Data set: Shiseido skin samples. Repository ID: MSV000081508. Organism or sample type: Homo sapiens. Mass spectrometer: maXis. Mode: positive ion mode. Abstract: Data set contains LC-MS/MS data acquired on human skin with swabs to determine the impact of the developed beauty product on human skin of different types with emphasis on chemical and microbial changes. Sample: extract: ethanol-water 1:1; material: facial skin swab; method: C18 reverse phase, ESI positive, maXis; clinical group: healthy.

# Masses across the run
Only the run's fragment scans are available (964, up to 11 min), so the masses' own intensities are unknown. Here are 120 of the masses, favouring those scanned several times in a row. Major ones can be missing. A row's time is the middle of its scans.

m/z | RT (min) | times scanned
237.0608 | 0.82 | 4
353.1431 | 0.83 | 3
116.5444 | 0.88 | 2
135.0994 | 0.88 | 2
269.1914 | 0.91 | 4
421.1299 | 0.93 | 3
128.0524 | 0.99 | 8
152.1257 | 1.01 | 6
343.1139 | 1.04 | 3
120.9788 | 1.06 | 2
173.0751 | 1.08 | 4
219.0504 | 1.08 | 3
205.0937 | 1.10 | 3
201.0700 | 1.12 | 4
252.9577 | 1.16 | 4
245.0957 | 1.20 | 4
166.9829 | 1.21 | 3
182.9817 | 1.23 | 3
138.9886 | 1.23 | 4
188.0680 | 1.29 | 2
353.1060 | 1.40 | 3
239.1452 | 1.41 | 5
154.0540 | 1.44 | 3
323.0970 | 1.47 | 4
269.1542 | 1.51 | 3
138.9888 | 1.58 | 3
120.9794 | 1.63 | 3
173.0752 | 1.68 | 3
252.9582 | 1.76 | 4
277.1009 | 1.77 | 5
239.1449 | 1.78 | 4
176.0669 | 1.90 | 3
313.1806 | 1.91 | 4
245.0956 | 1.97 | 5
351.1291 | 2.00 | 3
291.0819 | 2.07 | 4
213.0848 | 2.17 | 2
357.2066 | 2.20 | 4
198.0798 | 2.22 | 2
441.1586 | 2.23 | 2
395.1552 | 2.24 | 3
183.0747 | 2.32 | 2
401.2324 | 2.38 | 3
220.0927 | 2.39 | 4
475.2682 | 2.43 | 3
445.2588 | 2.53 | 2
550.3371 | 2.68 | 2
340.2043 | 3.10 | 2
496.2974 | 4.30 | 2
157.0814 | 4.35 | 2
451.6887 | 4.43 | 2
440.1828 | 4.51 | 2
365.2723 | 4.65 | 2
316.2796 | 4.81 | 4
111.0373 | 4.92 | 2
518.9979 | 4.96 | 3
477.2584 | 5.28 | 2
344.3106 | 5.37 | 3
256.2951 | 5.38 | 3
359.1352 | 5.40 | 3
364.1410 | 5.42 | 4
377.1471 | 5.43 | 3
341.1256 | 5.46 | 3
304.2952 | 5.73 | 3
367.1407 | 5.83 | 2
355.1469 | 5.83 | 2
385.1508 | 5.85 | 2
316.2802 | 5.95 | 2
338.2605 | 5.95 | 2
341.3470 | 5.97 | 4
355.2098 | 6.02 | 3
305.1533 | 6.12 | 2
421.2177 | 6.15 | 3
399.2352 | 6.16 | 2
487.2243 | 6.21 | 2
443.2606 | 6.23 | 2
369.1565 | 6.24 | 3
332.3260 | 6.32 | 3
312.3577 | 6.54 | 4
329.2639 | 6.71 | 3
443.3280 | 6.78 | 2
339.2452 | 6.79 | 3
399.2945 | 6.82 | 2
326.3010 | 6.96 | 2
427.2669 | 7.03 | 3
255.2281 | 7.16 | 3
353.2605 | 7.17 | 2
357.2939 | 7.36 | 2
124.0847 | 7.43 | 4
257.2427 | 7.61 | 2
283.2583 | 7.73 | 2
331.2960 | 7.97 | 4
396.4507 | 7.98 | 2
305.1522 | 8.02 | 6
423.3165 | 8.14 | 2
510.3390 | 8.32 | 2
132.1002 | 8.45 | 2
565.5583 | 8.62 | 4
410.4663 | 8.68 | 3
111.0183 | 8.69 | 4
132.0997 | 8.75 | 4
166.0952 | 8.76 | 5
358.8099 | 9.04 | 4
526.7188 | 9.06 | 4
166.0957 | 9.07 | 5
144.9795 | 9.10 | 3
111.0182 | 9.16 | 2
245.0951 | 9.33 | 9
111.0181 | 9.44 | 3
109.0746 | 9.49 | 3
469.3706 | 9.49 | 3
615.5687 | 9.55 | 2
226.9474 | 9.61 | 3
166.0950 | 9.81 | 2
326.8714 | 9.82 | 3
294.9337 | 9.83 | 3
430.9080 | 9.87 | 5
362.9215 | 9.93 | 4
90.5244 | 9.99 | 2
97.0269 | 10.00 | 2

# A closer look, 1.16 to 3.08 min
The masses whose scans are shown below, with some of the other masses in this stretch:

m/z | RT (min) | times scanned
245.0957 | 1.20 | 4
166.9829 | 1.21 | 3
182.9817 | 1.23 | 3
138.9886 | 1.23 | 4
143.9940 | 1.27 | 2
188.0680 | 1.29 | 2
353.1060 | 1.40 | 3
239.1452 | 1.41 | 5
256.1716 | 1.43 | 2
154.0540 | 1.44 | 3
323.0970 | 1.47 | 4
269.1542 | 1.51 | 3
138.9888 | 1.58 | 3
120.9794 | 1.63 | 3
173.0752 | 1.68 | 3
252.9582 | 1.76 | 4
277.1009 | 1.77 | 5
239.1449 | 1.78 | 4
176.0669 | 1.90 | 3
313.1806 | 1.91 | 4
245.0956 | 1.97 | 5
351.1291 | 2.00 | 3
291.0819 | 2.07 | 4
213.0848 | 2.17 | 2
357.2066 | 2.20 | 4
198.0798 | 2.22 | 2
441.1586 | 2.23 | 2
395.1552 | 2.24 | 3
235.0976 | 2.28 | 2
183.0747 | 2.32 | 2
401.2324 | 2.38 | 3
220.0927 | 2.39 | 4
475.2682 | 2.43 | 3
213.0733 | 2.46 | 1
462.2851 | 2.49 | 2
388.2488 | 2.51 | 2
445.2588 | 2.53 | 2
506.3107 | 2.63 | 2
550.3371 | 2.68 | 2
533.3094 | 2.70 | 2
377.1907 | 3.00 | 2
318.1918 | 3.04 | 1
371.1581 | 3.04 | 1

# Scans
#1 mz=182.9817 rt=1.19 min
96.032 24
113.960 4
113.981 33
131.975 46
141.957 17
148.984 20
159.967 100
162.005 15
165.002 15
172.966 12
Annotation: Likely inorganic or metal-containing ion. A better scan would help confirm this. Estimated probability 0.76.

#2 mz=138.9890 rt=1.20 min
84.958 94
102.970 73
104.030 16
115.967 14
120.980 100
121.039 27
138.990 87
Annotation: Likely inorganic or metal-containing ion. A better scan would help confirm this. Estimated probability 0.78.

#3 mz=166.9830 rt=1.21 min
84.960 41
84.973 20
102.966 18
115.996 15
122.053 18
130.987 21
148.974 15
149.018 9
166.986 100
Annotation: Likely inorganic or metal-containing ion. A better scan would help confirm this. Estimated probability 0.71.

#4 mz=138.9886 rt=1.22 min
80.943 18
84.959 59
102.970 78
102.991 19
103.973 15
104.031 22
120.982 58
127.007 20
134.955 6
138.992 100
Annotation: Likely inorganic or metal-containing ion. Estimated probability 0.80.

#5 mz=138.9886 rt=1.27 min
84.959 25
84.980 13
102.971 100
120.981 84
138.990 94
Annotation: Likely inorganic or metal-containing ion. A better scan would help confirm this. Estimated probability 0.78.

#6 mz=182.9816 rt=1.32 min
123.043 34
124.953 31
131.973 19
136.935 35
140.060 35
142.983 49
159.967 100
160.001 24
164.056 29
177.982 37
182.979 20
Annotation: Likely inorganic or metal-containing ion. A better scan would help confirm this. Estimated probability 0.74.

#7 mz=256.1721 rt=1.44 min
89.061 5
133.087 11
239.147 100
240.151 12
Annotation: Neutral losses: NH3 to 239.147. Ranked ion formulas (unconfirmed): C14H26NOS+, score 0.10. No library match.

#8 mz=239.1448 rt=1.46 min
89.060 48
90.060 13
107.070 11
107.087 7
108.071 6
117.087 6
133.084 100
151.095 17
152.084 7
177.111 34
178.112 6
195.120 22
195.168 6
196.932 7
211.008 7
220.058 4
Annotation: By mass alone: 107.087 C8H11+, 107.070 C4H11O3+, 89.060 C4H9O2+. Commonly read as 89.060 (polyethylene glycol unit), though other structures fit. Formula: undetermined. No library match.

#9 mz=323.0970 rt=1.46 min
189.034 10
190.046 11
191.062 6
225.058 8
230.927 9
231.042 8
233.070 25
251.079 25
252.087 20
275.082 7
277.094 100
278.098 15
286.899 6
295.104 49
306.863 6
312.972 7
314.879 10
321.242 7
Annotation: Best ion formula, uncertain: C16H16N2NaO4+. Estimated probability 0.61.
Peaks: m/z 295.104 C15H16N2NaO3+; m/z 277.094 C15H14N2NaO2+; m/z 275.082 C15H12N2NaO2+; m/z 191.062 C13H7N2+; m/z 190.046 C8H9NNaO3+

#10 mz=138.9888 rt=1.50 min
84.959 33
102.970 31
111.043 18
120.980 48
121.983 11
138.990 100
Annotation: Likely inorganic or metal-containing ion. A better scan would help confirm this. Estimated probability 0.73.

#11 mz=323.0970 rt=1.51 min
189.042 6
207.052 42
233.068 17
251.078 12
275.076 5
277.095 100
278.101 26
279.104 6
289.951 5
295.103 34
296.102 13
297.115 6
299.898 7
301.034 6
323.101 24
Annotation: Best ion formula, uncertain: C16H16N2NaO4+. Estimated probability 0.61.
Peaks: m/z 323.101 C16H16N2NaO4+ precursor; m/z 295.103 C15H16N2NaO3+; m/z 277.095 C15H14N2NaO2+; m/z 251.078 C13H12N2NaO2+; m/z 233.068 C13H10N2NaO+; m/z 207.052 C11H8N2NaO+; m/z 189.042 C11H6N2Na+

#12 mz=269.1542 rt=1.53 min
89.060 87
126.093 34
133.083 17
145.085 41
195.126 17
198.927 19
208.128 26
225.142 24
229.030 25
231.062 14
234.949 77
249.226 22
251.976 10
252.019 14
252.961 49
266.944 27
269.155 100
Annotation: By mass alone: 126.093 C7H12NO+, 89.060 C4H9O2+. Commonly read as 89.060 (polyethylene glycol unit), though other structures fit. Formula: undetermined. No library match.

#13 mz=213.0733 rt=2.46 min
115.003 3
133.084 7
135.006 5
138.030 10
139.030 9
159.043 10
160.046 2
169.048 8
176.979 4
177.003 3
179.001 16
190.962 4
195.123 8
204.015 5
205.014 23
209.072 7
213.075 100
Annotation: Neutral losses: 3 H2O to 159.043. Formula: undetermined. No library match.

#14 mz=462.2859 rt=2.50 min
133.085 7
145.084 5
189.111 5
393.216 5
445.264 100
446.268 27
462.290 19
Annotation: Best ion formula, uncertain: C19H44NO11+. This ion alone may not settle the call. Estimated probability 0.61.
Peaks: m/z 462.290 C19H44NO11+ precursor; m/z 445.264 C19H41O11+; m/z 189.111 C9H17O4+; m/z 133.085 C6H13O3+

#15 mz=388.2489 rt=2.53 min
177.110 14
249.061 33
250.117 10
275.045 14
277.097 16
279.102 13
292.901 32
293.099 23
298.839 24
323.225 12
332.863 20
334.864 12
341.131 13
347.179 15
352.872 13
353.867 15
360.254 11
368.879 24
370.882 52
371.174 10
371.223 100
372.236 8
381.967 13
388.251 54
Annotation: Neutral losses: NH3 to 371.223, CO to 360.254. Formula: undetermined. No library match.

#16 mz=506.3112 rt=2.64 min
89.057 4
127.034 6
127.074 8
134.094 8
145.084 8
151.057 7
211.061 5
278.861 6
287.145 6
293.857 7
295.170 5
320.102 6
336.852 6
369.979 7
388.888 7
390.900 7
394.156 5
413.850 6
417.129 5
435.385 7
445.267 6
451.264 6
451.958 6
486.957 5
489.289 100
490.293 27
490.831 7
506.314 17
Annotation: Best ion formula, uncertain: C21H48NO12+. A better scan would help confirm this. Estimated probability 0.64.
Peaks: m/z 506.314 C21H48NO12+ precursor; m/z 489.289 C21H45O12+; m/z 445.267 C19H41O11+; m/z 211.061 C10H11O5+; m/z 127.074 C7H11O2+

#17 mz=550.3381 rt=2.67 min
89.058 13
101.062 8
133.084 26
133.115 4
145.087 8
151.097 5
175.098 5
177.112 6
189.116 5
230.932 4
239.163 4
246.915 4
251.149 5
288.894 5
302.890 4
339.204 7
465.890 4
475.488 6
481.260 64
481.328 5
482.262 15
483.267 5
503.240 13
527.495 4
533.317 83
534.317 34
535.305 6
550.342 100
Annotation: Best ion formula, uncertain: C23H52NO13+. A better scan would help confirm this. Estimated probability 0.79.
Peaks: m/z 550.342 C23H52NO13+ precursor; m/z 533.317 C23H49O13+; m/z 251.149 C11H23O6+; m/z 239.163 C14H23O3+; m/z 177.112 C8H17O4+; m/z 175.098 C8H15O4+; m/z 151.097 C6H15O4+; m/z 145.087 C7H13O3+; m/z 133.084 C6H13O3+

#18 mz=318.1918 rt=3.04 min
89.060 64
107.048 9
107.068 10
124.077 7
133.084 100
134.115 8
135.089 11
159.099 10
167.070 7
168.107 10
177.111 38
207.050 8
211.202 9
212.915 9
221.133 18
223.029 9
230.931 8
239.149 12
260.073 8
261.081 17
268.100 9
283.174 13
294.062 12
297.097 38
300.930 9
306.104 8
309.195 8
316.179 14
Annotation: By mass alone: 89.060 C4H9O2+. Commonly read as 89.060 (polyethylene glycol unit), though other structures fit. Ranked ion formulas (unconfirmed): C15H28NO6+, score 0.34. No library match.

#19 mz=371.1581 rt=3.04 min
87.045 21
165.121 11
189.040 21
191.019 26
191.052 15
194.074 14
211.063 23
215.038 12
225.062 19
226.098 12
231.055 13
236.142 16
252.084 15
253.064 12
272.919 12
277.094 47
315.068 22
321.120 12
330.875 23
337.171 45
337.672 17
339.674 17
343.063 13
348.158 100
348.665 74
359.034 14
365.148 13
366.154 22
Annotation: Neutral losses: H2S to 337.171. By mass alone: 87.045 C4H7O2+. Formula: undetermined. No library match.

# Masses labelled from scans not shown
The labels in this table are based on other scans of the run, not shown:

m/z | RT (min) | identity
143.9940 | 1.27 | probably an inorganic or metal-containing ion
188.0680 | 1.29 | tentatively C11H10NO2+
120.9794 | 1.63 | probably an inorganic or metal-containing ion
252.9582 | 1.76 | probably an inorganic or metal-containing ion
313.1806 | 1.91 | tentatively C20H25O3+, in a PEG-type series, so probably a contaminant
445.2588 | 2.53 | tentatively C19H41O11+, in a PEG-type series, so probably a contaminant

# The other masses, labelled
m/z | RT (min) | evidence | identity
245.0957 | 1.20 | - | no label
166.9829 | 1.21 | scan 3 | probably an inorganic or metal-containing ion
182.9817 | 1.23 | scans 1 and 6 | probably an inorganic or metal-containing ion
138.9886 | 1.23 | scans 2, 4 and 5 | probably an inorganic or metal-containing ion
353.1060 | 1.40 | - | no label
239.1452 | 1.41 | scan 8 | no label
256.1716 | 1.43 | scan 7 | no label
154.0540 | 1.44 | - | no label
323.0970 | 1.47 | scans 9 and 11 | tentatively C16H16N2NaO4+
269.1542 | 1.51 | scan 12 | no label
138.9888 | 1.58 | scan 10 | probably an inorganic or metal-containing ion
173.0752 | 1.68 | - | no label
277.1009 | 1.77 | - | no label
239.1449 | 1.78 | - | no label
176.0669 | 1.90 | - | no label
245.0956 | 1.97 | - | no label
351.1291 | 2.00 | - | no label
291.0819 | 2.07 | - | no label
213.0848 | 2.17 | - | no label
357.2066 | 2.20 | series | probably a PEG-type polymer or detergent, one of a series 44.026 Da apart in neutral mass
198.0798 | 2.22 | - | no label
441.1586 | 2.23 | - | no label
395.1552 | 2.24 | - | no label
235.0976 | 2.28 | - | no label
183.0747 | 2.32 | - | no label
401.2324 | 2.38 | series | probably a PEG-type polymer or detergent, one of a series 44.026 Da apart in neutral mass
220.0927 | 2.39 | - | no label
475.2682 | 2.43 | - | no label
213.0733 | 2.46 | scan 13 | no label
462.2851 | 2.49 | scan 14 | tentatively C19H44NO11+, in a PEG-type series, so probably a contaminant
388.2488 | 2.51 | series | probably a PEG-type polymer or detergent, one of a series 44.026 Da apart in neutral mass
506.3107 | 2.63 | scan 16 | tentatively C21H48NO12+, in a PEG-type series, so probably a contaminant
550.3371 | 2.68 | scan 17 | tentatively C23H52NO13+, in a PEG-type series, so probably a contaminant
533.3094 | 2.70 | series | probably a PEG-type polymer or detergent, one of a series 44.026 Da apart in neutral mass
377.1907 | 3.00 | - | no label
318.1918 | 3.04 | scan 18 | no label
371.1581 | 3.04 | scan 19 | no label